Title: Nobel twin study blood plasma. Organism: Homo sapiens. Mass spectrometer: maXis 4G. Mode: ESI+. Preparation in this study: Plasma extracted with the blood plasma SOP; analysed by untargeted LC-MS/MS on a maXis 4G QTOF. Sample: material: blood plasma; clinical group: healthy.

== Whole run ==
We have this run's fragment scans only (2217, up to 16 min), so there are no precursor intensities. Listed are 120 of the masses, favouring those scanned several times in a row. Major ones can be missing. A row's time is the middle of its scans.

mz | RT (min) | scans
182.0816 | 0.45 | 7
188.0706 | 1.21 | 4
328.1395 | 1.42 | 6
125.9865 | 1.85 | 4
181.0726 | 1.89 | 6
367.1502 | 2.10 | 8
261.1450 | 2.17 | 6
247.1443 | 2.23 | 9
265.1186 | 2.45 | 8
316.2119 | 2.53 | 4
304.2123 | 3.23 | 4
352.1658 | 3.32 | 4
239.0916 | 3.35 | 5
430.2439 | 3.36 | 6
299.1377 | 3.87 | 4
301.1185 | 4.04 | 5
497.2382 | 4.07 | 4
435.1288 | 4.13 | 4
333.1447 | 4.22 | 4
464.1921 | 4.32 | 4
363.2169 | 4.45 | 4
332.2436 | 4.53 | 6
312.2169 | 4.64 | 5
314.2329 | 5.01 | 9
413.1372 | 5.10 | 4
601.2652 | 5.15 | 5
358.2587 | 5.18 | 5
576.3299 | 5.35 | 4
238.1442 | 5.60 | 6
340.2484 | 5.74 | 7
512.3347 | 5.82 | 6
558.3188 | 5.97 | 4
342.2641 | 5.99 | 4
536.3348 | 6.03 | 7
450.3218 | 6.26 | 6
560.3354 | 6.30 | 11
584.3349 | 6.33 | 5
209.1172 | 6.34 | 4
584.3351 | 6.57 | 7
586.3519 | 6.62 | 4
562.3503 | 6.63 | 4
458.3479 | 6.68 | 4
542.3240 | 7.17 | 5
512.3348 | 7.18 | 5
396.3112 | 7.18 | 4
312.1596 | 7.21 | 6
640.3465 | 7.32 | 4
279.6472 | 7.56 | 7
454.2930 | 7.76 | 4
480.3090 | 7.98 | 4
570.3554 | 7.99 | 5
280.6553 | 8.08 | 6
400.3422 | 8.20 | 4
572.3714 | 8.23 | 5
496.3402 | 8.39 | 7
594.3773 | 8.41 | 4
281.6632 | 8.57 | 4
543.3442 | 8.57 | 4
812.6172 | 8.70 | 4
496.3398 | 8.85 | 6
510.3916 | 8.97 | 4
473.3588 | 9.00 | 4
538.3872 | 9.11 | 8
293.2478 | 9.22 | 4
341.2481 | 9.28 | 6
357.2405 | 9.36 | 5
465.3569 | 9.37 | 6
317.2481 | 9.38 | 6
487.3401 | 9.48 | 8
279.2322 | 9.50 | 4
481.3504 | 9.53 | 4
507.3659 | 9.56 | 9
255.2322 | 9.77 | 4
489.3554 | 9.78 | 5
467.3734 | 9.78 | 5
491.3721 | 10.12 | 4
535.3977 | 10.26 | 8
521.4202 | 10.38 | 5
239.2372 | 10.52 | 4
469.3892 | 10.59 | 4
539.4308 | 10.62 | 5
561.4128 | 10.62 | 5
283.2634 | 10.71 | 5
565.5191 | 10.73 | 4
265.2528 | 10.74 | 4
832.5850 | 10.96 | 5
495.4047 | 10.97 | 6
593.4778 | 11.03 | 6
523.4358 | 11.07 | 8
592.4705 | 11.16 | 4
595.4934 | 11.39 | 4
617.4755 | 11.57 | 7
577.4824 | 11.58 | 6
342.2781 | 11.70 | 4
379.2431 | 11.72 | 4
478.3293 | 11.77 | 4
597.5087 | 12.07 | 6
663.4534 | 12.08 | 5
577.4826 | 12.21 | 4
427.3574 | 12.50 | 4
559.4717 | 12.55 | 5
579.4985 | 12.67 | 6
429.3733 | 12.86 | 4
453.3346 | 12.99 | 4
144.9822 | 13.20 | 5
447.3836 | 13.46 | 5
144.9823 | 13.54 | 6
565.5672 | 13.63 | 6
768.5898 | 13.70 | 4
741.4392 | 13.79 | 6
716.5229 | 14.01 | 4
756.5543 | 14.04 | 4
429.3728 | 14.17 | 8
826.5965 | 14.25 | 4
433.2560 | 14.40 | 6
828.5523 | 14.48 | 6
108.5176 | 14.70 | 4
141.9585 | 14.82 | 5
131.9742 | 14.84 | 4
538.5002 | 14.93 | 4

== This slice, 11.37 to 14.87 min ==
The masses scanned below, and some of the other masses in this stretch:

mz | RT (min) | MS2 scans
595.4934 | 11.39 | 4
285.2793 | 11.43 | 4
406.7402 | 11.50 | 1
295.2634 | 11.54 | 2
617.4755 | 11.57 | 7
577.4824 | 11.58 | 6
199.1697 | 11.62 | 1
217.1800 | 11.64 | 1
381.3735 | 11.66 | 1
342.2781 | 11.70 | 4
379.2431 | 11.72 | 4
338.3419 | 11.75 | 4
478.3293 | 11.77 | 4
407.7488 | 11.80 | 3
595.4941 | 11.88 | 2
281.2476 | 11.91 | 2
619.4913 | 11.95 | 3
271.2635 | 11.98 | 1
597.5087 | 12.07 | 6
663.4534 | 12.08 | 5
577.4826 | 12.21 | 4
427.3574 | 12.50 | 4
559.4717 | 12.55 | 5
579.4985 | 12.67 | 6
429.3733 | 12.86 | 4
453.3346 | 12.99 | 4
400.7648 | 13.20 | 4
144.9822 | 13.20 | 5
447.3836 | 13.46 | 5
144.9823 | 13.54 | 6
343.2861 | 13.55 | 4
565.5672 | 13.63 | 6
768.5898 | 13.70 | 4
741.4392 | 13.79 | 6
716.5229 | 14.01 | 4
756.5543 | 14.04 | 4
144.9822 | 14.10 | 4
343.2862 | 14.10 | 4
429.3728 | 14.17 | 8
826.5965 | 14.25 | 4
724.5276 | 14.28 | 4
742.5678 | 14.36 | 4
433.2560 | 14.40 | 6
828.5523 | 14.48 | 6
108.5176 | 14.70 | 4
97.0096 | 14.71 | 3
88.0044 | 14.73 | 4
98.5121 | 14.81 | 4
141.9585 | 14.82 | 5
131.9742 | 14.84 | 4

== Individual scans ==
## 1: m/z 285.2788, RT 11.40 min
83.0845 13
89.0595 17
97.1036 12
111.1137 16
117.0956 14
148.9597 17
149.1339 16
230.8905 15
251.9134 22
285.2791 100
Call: Best ion formula, uncertain: C18H37O2+.

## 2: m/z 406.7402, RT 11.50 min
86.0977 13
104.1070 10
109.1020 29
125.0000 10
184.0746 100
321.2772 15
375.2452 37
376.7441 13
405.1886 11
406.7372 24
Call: Low-mass fragments fit 109.1020 C8H13+, 104.1070 C5H14NO+.

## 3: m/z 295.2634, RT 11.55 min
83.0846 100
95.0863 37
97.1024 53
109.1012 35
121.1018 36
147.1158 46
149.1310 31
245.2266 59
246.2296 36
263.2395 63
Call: Ion formula C19H35O2+; adduct and structure open.

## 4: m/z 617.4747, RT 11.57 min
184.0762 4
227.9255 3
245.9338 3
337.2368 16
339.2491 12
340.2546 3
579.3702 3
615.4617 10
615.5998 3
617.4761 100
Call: Best ion formula, uncertain: C36H66NaO6+.

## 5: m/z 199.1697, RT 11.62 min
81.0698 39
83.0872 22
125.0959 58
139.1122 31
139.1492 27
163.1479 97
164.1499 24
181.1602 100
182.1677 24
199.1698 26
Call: Ion C12H23O2+, likely [M+H]+ of C12H22O2; structure open. (p = 0.84). Class: Lactones.
Annotated peaks: m/z 81.0698 C6H9+ | m/z 125.0959 C8H13O+ (C4H10O lost) | m/z 139.1122 C9H15O+ (C3H8O lost) | m/z 139.1492 C10H19+ (C2H4O2 lost) | m/z 163.1479 C12H19+ (2 H2O lost) | m/z 199.1698 C12H23O2+ (precursor)
Chance of each structure for C12H22O2 [M+H]+: 7-Hexyloxepan-2-one, CCCCCCC1CCCCC(=O)O1, p=20% | 5-Dodecanolide, CCCCCCCC1CCCC(=O)O1, p=12% | 10-Methylundecan-5-olide, CC(C)CCCCC1CCCC(=O)O1, p=8% | gamma-Dodecalactone, CCCCCCCCC1CCC(=O)O1, p=4% | 7-(4-methylpentyl)oxepan-2-one, CC(C)CCCC1CCCCC(=O)O1, p=3% | something else, p=53%

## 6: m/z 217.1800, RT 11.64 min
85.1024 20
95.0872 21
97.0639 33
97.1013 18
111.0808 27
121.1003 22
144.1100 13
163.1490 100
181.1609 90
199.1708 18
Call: Ion formula C12H25O3+; adduct and structure open. This scan alone may not settle the call.

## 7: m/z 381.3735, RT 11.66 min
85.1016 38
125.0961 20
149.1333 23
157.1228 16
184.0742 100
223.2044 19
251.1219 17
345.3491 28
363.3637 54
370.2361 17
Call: Losses from the precursor: H2O to 363.3637. Low-mass fragments fit 157.1228 C9H17O2+, 149.1333 C11H17+, 85.1016 C6H13+.

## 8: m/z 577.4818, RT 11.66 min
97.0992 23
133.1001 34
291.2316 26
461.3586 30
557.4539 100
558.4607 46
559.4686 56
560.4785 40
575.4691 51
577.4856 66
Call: Best ion formula, uncertain: C36H65O5+.

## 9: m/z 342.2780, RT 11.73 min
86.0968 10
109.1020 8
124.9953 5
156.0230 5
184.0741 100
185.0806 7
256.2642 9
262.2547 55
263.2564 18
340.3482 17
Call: Low-mass fragments fit 109.1020 C8H13+, 86.0968 C5H12N+.

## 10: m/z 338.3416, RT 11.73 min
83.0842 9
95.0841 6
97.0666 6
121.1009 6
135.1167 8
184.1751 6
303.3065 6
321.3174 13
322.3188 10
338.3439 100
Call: Low-mass fragments fit 135.1167 C10H15+, 121.1009 C9H13+.

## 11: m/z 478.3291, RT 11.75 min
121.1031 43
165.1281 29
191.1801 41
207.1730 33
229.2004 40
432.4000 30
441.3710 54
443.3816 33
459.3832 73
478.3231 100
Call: Best ion formula, uncertain: C24H49NO6P+. This scan alone may not settle the call.

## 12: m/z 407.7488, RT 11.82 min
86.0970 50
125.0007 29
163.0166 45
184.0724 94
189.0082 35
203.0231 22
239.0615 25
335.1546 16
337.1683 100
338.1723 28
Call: Low-mass fragments fit 86.0970 C5H12N+.

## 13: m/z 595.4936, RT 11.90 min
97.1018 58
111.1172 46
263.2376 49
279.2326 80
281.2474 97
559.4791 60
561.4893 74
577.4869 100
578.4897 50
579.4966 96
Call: Best ion formula, uncertain: C36H67O6+.

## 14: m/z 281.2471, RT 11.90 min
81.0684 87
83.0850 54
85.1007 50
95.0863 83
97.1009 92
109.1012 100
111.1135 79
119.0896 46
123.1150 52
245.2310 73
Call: Ion formula C18H33O2+; adduct and structure open. Much of the strong signal is not assigned to this ion.

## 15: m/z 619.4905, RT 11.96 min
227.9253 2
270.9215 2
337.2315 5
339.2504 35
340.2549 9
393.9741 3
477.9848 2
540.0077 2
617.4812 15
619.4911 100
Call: Best ion formula, uncertain: C36H68NaO6+. This scan alone may not settle the call. (p = 0.79).
Annotated peaks: m/z 339.2504 C18H36NaO4+ | m/z 619.4911 C36H68NaO6+ (precursor)

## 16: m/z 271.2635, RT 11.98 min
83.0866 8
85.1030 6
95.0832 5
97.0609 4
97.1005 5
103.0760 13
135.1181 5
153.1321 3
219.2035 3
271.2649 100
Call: Ion formula C17H35O2+; adduct and structure open. This scan alone may not settle the call.

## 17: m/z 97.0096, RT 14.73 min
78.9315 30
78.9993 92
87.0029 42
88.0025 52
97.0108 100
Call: [M+H]+ of C2H2F2O2, probably Difluoroacetic acid, O=C(O)C(F)F.

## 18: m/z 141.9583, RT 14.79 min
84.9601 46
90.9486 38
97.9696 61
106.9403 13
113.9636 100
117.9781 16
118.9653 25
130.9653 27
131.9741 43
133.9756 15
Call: Likely inorganic or metal-containing ion. (p = 0.80)

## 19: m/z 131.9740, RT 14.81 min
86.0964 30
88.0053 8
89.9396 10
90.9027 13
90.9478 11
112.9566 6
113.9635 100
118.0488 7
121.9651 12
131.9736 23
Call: Likely inorganic or metal-containing ion. (p = 0.80)

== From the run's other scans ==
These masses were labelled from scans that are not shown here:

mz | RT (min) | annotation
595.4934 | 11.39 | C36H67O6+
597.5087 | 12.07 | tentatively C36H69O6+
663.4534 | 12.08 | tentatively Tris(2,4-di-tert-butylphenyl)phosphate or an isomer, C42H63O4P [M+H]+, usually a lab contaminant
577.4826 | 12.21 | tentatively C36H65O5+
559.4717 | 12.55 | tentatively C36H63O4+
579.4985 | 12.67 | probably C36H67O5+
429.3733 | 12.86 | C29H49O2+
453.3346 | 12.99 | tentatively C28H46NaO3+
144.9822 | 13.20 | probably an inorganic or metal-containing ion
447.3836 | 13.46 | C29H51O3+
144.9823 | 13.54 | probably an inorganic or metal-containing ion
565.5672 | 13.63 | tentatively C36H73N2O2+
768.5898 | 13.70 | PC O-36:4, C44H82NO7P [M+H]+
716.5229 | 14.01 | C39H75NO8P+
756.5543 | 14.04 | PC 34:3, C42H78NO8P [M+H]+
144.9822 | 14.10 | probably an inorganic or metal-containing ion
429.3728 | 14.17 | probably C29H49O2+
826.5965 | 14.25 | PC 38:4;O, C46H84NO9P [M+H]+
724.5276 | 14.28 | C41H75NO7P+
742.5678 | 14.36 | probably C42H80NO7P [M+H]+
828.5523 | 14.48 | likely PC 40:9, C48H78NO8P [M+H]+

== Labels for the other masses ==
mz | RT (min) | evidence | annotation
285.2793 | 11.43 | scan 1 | tentatively C18H37O2+
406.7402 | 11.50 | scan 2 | no label
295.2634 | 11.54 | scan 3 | probably C19H35O2+
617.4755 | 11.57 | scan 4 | tentatively C36H66NaO6+
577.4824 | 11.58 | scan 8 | tentatively C36H65O5+
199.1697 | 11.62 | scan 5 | probably C12H22O2 [M+H]+
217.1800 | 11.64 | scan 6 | probably C12H25O3+
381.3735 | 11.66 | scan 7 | no label
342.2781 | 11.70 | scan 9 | no label
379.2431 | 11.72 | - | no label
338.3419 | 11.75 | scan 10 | no label
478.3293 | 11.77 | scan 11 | tentatively C24H49NO6P+
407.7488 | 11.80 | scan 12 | no label
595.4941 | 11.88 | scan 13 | tentatively C36H67O6+
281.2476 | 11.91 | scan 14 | probably C18H33O2+ (the spectrum may be mixed)
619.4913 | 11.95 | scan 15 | tentatively C36H68NaO6+
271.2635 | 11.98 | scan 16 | probably C17H35O2+
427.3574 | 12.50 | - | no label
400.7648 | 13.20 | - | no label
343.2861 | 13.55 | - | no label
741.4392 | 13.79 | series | probably an ethoxylated polymer, in a series with steps of C2H4O
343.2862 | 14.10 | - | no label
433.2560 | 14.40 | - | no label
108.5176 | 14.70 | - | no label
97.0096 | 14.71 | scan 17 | likely Difluoroacetic acid, C2H2F2O2 [M+H]+, usually a lab contaminant
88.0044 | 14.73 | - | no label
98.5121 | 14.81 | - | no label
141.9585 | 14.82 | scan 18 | probably an inorganic or metal-containing ion
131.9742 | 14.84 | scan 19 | probably an inorganic or metal-containing ion